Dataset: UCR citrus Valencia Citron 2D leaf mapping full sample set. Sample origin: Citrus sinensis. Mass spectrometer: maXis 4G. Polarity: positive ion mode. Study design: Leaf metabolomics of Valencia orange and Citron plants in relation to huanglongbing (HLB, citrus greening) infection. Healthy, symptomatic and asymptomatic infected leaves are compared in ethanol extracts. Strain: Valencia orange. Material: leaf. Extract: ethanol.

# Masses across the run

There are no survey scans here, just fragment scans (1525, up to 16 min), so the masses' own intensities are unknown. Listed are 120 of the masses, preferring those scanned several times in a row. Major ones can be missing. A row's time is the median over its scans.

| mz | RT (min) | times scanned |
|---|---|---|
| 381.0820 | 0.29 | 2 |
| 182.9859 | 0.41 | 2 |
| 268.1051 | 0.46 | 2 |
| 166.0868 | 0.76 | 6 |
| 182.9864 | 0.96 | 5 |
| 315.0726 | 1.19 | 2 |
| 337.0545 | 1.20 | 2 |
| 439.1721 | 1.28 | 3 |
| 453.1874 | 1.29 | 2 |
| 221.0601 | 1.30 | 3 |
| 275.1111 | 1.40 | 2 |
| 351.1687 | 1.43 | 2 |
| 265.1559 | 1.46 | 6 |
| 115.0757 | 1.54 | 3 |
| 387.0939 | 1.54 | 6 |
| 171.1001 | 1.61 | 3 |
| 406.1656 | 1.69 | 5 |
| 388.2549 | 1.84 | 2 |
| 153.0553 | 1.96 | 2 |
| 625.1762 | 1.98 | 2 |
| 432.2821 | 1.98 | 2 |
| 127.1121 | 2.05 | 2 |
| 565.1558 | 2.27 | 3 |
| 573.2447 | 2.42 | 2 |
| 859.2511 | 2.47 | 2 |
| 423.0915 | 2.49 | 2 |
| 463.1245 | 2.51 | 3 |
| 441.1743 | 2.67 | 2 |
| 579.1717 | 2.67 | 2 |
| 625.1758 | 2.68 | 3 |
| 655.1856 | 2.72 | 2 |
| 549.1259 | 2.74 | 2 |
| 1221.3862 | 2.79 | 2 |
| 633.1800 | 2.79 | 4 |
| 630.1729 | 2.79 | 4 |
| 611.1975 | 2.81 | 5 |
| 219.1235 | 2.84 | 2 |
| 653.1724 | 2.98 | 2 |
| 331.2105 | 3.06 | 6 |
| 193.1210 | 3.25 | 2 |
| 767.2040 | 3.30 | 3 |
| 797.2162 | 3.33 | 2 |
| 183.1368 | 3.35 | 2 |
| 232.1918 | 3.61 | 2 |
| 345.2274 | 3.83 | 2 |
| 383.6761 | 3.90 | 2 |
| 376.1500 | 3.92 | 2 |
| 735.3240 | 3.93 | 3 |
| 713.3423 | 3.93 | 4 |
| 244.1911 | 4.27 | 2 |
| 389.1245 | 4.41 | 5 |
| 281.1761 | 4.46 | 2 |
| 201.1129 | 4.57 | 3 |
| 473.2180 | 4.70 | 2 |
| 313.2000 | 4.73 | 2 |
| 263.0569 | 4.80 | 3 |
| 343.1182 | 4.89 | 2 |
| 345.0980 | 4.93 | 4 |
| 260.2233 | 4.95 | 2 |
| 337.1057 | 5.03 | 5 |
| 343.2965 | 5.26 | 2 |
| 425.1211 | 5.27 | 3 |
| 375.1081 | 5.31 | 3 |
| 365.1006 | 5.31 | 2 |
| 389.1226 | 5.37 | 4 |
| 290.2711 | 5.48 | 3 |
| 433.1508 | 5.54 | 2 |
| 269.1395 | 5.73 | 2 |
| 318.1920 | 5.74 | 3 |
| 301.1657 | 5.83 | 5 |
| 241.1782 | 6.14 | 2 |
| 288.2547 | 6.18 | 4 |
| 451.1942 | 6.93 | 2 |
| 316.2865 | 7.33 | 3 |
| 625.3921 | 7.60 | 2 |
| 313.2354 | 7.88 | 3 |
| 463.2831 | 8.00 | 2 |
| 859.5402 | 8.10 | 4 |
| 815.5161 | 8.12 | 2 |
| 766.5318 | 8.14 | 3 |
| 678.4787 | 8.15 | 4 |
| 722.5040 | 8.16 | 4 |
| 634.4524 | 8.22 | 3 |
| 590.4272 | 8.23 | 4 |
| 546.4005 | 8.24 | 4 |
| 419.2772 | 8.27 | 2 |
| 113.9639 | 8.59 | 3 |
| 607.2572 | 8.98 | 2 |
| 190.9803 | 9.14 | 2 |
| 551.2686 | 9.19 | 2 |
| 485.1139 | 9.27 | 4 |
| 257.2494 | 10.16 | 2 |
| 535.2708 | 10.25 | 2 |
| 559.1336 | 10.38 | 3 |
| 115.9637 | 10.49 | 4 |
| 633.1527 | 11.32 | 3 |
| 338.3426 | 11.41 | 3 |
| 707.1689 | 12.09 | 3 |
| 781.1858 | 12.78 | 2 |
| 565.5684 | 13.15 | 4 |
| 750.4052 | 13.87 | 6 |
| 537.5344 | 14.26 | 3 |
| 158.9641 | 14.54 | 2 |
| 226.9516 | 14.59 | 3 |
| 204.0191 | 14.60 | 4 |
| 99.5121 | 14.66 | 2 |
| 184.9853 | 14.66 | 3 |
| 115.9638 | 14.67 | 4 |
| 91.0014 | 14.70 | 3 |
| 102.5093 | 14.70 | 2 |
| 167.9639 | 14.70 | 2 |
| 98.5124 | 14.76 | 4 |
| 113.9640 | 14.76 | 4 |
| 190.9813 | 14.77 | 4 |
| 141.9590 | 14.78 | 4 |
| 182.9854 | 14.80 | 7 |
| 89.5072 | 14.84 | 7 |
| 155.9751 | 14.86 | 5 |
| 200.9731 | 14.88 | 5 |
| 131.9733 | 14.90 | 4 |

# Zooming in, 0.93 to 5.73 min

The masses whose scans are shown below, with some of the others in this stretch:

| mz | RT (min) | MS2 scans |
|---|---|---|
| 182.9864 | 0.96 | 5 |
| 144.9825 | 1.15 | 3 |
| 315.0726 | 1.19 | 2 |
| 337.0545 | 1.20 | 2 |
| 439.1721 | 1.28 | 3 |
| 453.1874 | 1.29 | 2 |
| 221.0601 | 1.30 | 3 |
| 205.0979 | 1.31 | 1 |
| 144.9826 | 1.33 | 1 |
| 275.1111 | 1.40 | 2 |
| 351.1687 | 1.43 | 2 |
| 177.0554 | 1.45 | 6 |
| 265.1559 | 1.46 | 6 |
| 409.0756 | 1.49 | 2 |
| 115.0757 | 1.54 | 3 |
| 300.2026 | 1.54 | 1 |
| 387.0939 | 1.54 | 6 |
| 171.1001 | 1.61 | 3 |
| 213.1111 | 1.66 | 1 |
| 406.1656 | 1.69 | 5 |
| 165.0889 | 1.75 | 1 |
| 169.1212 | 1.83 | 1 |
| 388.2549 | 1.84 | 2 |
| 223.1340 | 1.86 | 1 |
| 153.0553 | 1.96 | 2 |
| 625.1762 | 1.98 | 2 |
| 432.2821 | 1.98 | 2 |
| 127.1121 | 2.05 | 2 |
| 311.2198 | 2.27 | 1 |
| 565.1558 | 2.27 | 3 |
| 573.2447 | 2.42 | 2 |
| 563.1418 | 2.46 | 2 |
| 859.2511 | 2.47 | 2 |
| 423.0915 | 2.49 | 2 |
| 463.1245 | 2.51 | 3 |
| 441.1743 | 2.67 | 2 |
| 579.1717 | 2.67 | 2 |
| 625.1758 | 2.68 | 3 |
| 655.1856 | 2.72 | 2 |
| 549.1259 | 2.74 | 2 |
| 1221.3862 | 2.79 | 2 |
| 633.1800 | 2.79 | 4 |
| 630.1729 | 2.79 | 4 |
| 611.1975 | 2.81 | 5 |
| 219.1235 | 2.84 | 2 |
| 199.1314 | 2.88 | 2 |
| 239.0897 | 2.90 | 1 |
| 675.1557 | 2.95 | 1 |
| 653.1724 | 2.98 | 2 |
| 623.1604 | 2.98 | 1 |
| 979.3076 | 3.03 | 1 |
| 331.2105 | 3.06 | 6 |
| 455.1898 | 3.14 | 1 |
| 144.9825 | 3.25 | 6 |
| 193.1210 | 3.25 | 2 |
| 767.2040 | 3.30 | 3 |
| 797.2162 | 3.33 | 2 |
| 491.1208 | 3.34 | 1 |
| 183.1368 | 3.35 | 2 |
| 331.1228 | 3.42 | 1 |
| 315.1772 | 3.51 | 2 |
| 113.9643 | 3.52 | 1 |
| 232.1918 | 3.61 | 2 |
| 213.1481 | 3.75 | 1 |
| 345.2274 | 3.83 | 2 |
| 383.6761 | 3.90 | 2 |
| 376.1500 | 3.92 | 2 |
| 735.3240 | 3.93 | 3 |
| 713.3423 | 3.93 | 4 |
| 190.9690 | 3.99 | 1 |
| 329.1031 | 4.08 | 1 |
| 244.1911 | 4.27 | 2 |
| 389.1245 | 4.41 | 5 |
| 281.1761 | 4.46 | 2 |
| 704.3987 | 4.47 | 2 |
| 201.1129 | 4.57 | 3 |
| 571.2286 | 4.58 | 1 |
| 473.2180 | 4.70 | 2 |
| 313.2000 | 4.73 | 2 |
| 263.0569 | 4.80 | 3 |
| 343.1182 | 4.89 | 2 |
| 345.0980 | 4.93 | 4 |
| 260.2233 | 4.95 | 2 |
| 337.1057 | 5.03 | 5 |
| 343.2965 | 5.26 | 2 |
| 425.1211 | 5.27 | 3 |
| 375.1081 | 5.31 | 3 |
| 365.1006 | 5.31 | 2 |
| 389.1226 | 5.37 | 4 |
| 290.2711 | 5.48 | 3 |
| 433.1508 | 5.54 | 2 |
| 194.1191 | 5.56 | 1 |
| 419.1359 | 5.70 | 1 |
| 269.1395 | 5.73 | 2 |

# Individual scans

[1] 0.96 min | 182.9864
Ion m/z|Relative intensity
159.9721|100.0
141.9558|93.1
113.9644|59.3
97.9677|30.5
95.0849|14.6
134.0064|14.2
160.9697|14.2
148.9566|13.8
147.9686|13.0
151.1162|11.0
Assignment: Reads as inorganic or metal-containing ion. This scan alone may not settle the call.

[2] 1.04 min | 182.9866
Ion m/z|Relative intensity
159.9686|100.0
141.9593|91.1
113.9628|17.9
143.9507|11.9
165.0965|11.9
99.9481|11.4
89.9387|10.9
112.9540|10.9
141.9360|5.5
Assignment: Reads as inorganic or metal-containing ion.

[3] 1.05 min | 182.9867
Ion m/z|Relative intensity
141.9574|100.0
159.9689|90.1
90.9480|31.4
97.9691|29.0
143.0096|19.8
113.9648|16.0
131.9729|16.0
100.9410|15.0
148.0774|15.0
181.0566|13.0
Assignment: Reads as inorganic or metal-containing ion. This scan alone may not settle the call.

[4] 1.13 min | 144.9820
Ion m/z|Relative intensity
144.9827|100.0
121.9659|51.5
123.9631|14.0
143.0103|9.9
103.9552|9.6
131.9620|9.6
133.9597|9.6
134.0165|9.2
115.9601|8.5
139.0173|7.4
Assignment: Reads as inorganic or metal-containing ion.

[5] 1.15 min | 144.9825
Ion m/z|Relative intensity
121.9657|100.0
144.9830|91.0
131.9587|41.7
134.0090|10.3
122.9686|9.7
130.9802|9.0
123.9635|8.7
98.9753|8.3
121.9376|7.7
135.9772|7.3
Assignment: Reads as inorganic or metal-containing ion.

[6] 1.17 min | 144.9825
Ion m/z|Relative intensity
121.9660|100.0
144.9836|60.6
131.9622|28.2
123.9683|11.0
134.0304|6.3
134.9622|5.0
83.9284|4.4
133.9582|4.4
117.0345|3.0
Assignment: Reads as inorganic or metal-containing ion.

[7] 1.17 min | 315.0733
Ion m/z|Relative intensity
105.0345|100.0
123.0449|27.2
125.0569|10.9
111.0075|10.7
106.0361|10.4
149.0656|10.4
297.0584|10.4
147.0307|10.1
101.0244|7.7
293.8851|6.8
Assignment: Tentatively 2-benzoyloxy-3,4,5-trihydroxyhexanedioic acid, O=C(OC(C(=O)O)C(O)C(O)C(O)C(=O)O)c1ccccc1 (C13H14O9, [M+H]+). This scan alone may not settle the call.
Fragment ions: 101.0244 C4H5O3+ | 105.0345 C7H5O+ | 111.0075 C5H3O3+ | 123.0449 C7H7O2+ | 297.0584 C13H13O8+
Candidates for C13H14O9 [M+H]+, with the chance of each: 2-benzoyloxy-3,4,5-trihydroxyhexanedioic acid, O=C(OC(C(=O)O)C(O)C(O)C(O)C(=O)O)c1ccccc1 (54%) | other (46%)

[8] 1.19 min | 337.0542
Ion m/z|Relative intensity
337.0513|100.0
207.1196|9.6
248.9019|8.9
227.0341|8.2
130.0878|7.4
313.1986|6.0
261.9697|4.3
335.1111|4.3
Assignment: Appears at about the same time as scan 7, and together they fit one molecule, C13H14O9, as [M+H]+ there and [M+Na]+ here. The ion is then C13H14NaO9+.

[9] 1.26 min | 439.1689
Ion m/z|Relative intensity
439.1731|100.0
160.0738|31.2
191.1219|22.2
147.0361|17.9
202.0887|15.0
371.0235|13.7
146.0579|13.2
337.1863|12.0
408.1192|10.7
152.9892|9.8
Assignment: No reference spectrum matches. Formula: undetermined.

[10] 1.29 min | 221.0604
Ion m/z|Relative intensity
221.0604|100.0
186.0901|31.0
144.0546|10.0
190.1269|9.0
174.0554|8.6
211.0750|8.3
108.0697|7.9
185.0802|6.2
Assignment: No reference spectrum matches. Tentative formulas, best first: C10H10ClN4+ 0.09.

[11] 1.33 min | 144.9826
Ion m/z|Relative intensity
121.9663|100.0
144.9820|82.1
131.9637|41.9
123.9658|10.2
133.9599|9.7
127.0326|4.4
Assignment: Tentative composition C5H2N2NaS+. This scan alone may not settle the call. Some main peaks are unassigned, so the spectrum may be mixed.

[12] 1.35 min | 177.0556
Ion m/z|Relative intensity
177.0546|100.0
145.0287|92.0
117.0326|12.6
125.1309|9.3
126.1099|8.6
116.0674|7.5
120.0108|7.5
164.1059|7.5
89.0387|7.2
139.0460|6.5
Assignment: Tentative composition C10H9O3+. May be an in-source fragment.
Fragment ions: 89.0387 C7H5+ | 117.0326 C8H5O+ | 145.0287 C9H5O2+ | 177.0546 C10H9O3+ (precursor)

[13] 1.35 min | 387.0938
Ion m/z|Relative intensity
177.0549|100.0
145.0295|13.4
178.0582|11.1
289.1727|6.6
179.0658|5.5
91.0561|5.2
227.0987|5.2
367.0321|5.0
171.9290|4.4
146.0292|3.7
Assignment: Tentative composition C16H19O11+. This ion alone may not settle the call.
Fragment ions: 177.0549 C10H9O3+

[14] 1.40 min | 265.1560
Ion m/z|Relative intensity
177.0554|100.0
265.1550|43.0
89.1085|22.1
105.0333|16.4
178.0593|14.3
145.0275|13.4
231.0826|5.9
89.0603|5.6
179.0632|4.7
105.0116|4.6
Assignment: [M+H]+ of C14H20N2O3; probably Feruloylputrescine, COc1cc(C=CC(=O)NCCCCN)ccc1O or a near isomer. Likely class: Cinnamic acids and derivatives.
Fragment ions: 105.0333 C7H5O+ | 145.0275 C9H5O2+ | 177.0554 C10H9O3+ | 265.1550 C14H21N2O3+ (precursor)
Candidates for C14H20N2O3 [M+H]+, with the chance of each: Feruloylputrescine, COc1cc(C=CC(=O)NCCCCN)ccc1O (47%) | COc1ccc(C=CC(=O)NCCCCN)cc1O (24%) | other (29%)

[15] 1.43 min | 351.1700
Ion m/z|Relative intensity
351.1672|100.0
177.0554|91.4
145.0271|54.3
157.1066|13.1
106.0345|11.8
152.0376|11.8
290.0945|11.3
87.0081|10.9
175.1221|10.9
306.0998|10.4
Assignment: Likely formula C21H22N2O3 ([M+H]+, ion C21H23N2O3+).
Fragment ions: 87.0081 C3H3O3+ | 145.0271 C9H5O2+ | 175.1221 C11H15N2+ | 177.0554 C10H9O3+ | 351.1672 C21H23N2O3+ (precursor)

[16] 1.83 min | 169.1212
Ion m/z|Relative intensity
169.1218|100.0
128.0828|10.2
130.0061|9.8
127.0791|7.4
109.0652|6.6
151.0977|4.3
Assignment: Tentative composition C10H17O2+.

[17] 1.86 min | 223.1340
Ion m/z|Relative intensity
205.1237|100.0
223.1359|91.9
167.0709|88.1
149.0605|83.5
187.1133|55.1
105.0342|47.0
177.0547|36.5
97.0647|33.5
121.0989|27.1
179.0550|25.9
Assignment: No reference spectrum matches. Formula: undetermined. Precursor loses H2O to 205.1237, 2 H2O to 187.1133, C4H8 to 167.0709.

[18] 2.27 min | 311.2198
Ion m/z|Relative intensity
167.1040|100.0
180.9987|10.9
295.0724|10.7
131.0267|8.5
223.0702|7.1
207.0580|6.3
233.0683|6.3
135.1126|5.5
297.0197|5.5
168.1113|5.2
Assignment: Tentative composition C16H32NaO4+. This scan alone may not settle the call.
Fragment ions: 167.1040 C8H16NaO2+

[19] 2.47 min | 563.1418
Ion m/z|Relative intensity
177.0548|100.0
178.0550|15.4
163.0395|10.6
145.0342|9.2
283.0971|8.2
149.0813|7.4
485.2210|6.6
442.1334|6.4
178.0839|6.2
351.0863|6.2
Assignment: Tentative composition C26H27O14+. This scan alone may not settle the call.
Fragment ions: 149.0813 C6H13O4+ | 163.0395 C9H7O3+ | 177.0548 C10H9O3+ | 283.0971 C17H15O4+ | 351.0863 C20H15O6+
Candidates for C26H26O14 [M+H]+, with the chance of each: COc1cc(C=CC(=O)OC(C(=O)O)C(O)C(OC(=O)C=Cc2ccc(O)c(OC)c2)C(O)C(=O)O)ccc1O (14%) | other (86%)

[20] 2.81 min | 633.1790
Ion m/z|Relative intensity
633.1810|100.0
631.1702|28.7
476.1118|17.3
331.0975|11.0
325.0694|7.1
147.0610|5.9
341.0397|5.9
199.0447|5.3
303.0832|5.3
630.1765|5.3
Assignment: Tentative composition C28H34NaO15+.
Fragment ions: 199.0447 C5H11O8+ | 633.1810 C28H34NaO15+ (precursor)

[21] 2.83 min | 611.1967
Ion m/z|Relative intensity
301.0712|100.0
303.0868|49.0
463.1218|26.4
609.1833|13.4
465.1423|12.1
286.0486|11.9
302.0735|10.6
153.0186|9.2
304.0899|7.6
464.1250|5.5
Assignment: [M+H]+ of C28H34O15; probably Hesperidin, COc1ccc(C2CC(=O)c3c(O)cc(OC4OC(COC5OC(C)C(O)C(O)C5O)C(O)C(O)C4O)cc3O2)cc1O or a near isomer. Likely class: Flavonoids.
Fragment ions: 153.0186 C7H5O4+ | 301.0712 C16H13O6+ | 303.0868 C16H15O6+ | 463.1218 C22H23O11+
Candidates for C28H34O15 [M+H]+, with the chance of each: Hesperidin, COc1ccc(C2CC(=O)c3c(O)cc(OC4OC(COC5OC(C)C(O)C(O)C5O)C(O)C(O)C4O)cc3O2)cc1O (35%) | Neohesperidin, COc1ccc(C2CC(=O)c3c(O)cc(OC4OC(CO)C(O)C(O)C4OC4OC(C)C(O)C(O)C4O)cc3O2)cc1O (4%) | Clematin, COc1cc(C2CC(=O)c3c(O)cc(OC4OC(COC5OC(C)C(O)C(O)C5O)C(O)C(O)C4O)cc3O2)ccc1O (4%) | COc1ccc(C=CC(=O)c2c(O)cc(OC3OC(CO)C(O)C(O)C3OC3OC(C)C(O)C(O)C3O)cc2O)cc1O (4%) | other (53%)

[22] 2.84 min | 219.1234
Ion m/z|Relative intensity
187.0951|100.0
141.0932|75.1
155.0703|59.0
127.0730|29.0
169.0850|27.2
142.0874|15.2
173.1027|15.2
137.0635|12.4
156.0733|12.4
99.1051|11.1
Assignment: Likely formula C10H18O5 ([M+H]+, ion C10H19O5+). This scan alone may not settle the call.
Fragment ions: 155.0703 C8H11O3+ | 169.0850 C9H13O3+ | 187.0951 C9H15O4+

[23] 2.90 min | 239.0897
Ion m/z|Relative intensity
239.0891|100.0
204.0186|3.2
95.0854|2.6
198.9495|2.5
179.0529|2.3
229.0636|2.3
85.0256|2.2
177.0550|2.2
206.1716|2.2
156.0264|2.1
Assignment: Tentative composition C10H16NaO5+. This ion alone may not settle the call.

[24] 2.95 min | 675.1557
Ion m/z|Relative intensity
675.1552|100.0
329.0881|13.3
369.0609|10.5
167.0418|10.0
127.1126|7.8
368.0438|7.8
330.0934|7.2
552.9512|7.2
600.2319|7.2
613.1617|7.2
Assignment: Tentative composition C29H32NaO17+.
Fragment ions: 127.1126 C8H15O+ | 329.0881 C14H17O9+ | 675.1552 C29H32NaO17+ (precursor)

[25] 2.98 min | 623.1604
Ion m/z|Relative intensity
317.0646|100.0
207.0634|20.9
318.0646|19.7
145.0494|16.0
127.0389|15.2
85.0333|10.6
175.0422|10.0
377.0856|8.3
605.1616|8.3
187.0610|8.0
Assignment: Likely formula C28H30O16 ([M+H]+, ion C28H31O16+). Likely class: Flavonoids.
Fragment ions: 127.0389 C6H7O3+ | 145.0494 C6H9O4+ | 187.0610 C8H11O5+ | 207.0634 C11H11O4+ | 317.0646 C16H13O7+ | 377.0856 C18H17O9+

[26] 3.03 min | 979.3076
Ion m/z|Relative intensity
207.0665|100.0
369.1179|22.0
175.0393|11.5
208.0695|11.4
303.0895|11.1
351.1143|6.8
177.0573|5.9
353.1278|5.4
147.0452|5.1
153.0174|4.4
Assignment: Likely formula C45H54O24 ([M+H]+, ion C45H55O24+).

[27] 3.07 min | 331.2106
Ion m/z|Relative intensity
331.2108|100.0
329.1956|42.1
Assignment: Tentative composition C15H32NaO6+. This ion alone may not settle the call.

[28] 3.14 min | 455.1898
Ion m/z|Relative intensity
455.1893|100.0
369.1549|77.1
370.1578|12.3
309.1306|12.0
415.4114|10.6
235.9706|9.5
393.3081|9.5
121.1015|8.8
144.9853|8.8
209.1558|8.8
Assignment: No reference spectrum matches. Formula: undetermined. Precursor loses C6H10O4 to 309.1306.

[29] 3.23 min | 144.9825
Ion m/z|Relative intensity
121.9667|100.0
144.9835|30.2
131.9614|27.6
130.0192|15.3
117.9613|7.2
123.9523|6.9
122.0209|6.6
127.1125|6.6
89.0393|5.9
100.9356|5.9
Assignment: Tentative composition C5H2N2NaS+. This scan alone may not settle the call. Some main peaks are unassigned, so the spectrum may be mixed.

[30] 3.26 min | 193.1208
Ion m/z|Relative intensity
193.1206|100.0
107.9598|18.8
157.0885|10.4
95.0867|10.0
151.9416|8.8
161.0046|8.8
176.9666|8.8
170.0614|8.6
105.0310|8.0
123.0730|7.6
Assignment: Tentative composition C10H18NaO2+. This ion alone may not settle the call.

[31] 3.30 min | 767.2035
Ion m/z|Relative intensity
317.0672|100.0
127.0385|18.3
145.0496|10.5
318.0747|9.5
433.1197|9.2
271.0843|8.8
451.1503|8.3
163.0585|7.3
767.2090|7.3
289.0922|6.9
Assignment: Likely formula C34H38O20 ([M+H]+, ion C34H39O20+).
Fragment ions: 127.0385 C6H7O3+ | 145.0496 C6H9O4+ | 163.0585 C6H11O5+ | 289.0922 C12H17O8+ | 317.0672 C16H13O7+ | 433.1197 C14H25O15+ | 767.2090 C34H39O20+ (precursor)
Candidates for C34H38O20 [M+H]+, with the chance of each: COc1cc(-c2oc3cc(O)cc(O)c3c(=O)c2OC2OC(COC(=O)CC(C)(O)CC(=O)O)C(O)C(O)C2OC2OC(C)C(=O)C(O)C2O)ccc1O (in silico) (11%) | other (89%)

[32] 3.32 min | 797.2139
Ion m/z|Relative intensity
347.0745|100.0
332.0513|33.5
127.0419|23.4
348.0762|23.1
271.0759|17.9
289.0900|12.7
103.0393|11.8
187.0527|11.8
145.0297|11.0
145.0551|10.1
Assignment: Tentative composition C35H41O21+.
Fragment ions: 103.0393 C4H7O3+ | 271.0759 C19H11O2+ | 289.0900 C12H17O8+ | 347.0745 C17H15O8+

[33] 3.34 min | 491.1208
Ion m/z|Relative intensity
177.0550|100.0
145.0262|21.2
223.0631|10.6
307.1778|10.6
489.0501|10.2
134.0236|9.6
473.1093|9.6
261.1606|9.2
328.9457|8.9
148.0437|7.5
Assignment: Tentative composition C23H23O12+. This scan alone may not settle the call.
Fragment ions: 177.0550 C10H9O3+ | 473.1093 C23H21O11+

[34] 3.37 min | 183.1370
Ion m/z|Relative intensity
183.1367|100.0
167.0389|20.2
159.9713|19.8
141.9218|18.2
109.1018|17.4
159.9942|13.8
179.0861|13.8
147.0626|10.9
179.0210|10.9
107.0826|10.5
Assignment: Tentative composition C11H19O2+. Some main peaks are unassigned, so the spectrum may be mixed.

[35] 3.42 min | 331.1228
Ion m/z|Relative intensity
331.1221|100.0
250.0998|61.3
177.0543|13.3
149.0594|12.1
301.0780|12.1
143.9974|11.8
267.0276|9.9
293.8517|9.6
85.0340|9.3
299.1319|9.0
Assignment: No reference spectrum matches. Tentative formulas, best first: C16H19N4O2S+ 0.19.

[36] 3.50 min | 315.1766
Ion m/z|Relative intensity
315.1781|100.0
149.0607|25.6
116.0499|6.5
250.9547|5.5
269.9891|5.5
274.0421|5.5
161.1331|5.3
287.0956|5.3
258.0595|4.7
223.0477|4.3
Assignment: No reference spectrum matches. Formula: undetermined.

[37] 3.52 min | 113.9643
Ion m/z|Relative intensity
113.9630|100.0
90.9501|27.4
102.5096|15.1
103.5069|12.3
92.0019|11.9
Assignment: Reads as inorganic or metal-containing ion. This scan alone may not settle the call.

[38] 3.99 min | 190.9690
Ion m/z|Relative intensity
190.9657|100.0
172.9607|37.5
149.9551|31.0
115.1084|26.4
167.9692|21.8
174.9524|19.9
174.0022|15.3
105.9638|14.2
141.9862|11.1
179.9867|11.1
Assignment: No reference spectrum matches. Formula: undetermined.

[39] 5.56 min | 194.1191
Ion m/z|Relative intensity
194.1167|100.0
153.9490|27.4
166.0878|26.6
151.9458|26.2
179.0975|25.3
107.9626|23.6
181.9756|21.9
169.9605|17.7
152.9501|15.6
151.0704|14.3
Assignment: Tentative composition C11H16NO2+. This scan alone may not settle the call. Some main peaks are unassigned, so the spectrum may be mixed.

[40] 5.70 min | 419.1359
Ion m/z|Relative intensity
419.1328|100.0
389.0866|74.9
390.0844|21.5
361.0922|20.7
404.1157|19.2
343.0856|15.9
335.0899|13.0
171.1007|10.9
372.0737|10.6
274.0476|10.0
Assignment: Tentatively COc1ccc(-c2oc3c(OC)c(OC)c(OC)c(O)c3c(=O)c2OC)cc1OC or a related isomer (C21H22O9, [M+H]+). Likely class: Flavonoids.
Fragment ions: 171.1007 C9H15O3+ | 335.0899 C20H15O5+ | 361.0922 C18H17O8+ | 389.0866 C19H17O9+ | 419.1328 C21H23O9+ (precursor)

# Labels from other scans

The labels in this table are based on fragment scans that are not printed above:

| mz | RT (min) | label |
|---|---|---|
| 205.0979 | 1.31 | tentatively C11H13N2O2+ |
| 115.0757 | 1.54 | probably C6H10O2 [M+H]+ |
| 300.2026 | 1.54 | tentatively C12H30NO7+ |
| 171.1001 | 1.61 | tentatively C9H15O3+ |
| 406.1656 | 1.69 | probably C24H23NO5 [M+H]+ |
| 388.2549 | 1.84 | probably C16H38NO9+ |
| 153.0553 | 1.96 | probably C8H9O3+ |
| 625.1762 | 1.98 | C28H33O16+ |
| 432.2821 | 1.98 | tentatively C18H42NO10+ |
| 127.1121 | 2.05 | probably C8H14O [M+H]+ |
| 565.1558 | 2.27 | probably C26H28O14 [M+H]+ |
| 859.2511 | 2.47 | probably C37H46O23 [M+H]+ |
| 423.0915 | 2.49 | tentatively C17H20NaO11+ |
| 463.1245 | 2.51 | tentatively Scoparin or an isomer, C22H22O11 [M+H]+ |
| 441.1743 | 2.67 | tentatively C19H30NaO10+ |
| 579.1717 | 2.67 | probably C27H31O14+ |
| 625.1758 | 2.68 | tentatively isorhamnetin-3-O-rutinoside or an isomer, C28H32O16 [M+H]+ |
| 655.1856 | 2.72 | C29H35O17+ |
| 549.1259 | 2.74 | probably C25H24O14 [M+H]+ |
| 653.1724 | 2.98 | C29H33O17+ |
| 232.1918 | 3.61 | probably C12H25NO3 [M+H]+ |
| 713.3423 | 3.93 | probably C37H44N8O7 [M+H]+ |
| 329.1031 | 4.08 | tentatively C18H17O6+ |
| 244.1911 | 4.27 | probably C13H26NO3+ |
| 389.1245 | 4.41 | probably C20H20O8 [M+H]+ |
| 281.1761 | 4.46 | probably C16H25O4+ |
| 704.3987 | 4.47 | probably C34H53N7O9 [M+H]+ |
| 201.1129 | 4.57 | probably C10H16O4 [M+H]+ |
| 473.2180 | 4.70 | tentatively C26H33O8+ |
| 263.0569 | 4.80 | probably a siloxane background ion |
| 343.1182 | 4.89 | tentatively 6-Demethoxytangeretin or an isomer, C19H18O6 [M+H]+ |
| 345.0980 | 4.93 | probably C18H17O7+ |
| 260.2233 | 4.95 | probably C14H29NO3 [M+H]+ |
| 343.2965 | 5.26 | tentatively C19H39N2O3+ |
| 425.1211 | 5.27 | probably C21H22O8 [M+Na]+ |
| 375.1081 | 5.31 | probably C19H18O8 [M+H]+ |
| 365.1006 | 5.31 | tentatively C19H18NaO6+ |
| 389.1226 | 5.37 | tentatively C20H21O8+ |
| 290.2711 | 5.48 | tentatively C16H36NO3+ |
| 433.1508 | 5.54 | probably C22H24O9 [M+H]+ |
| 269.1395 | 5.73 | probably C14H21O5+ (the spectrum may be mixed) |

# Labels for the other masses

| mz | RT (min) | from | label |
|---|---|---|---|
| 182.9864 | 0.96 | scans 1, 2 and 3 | probably an inorganic or metal-containing ion |
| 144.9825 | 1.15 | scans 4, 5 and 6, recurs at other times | probably an inorganic or metal-containing ion (perhaps background, or a peak's tail) |
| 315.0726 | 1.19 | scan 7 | tentatively 2-benzoyloxy-3,4,5-trihydroxyhexanedioic acid, C13H14O9 [M+H]+ |
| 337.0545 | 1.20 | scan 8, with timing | probably [M+Na]+ of the molecule that gives 315.0726 (C13H14O9) |
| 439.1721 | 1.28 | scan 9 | unassigned |
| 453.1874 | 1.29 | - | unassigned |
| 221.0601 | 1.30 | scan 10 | unassigned |
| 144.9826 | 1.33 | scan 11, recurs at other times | tentatively C5H2N2NaS+ (the spectrum may be mixed) (perhaps background, or a peak's tail) |
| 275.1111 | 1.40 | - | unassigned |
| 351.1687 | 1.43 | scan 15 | probably C21H22N2O3 [M+H]+ |
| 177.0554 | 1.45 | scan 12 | tentatively C10H9O3+ |
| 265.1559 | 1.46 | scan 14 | likely Feruloylputrescine or an isomer, C14H20N2O3 [M+H]+ |
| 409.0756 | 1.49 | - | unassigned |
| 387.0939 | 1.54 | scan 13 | tentatively C16H19O11+ |
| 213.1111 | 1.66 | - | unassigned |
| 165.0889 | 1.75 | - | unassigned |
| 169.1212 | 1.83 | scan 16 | tentatively C10H17O2+ |
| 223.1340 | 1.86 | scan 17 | unassigned |
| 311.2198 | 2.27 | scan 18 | tentatively C16H32NaO4+ |
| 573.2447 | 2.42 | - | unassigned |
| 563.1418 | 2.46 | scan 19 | tentatively C26H27O14+ |
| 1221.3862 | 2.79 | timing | probably [2M+H]+ of the molecule that gives 611.1975 (likely Hesperidin or an isomer) |
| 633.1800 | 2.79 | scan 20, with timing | probably [M+Na]+ of the molecule that gives 611.1975 (likely Hesperidin or an isomer) |
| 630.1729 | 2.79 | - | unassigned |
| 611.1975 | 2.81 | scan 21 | likely Hesperidin or an isomer, C28H34O15 [M+H]+ |
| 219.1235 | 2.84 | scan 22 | probably C10H18O5 [M+H]+ |
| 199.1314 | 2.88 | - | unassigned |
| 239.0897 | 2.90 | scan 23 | tentatively C10H16NaO5+ |
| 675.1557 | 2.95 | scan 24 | tentatively C29H32NaO17+ |
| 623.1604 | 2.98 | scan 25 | probably C28H30O16 [M+H]+ |
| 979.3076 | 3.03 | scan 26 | probably C45H54O24 [M+H]+ |
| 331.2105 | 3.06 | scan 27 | tentatively C15H32NaO6+ |
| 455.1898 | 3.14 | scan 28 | unassigned |
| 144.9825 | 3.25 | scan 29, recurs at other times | tentatively C5H2N2NaS+ (the spectrum may be mixed) (perhaps background, or a peak's tail) |
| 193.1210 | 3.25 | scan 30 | tentatively C10H18NaO2+ |
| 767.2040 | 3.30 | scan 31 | probably C34H38O20 [M+H]+ |
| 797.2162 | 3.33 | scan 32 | tentatively C35H41O21+ |
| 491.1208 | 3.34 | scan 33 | tentatively C23H23O12+ |
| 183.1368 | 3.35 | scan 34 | tentatively C11H19O2+ (the spectrum may be mixed) |
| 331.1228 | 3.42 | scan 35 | unassigned |
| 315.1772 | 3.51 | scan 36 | unassigned |
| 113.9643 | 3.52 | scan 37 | probably an inorganic or metal-containing ion |
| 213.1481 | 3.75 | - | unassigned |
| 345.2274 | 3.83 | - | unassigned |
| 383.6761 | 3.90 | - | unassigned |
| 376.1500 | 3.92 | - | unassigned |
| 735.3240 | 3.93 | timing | probably [M+Na]+ of the molecule that gives 713.3423 (C37H44N8O7) |
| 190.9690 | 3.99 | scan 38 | unassigned |
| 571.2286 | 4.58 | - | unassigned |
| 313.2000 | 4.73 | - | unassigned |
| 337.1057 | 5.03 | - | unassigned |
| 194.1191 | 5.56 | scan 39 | tentatively C11H16NO2+ (the spectrum may be mixed) |
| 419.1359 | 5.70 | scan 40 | tentatively COc1ccc(-c2oc3c(OC)c(OC)c(OC)c(O)c3c(=O)c2OC)cc1OC or an isomer, C21H22O9 [M+H]+ |

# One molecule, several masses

- At 1.19 min, 2 masses probably come from one molecule, tentatively 2-benzoyloxy-3,4,5-trihydroxyhexanedioic acid (C13H14O9): 315.0726 [M+H]+ and 337.0545 [M+Na]+.
- At 2.81 min, 3 masses probably come from one molecule, likely Hesperidin or an isomer (C28H34O15): 611.1975 [M+H]+, 633.1800 [M+Na]+ and 1221.3862 [2M+H]+.
- At 3.93 min, 2 masses probably come from one molecule, C37H44N8O7: 713.3423 [M+H]+ and 735.3240 [M+Na]+.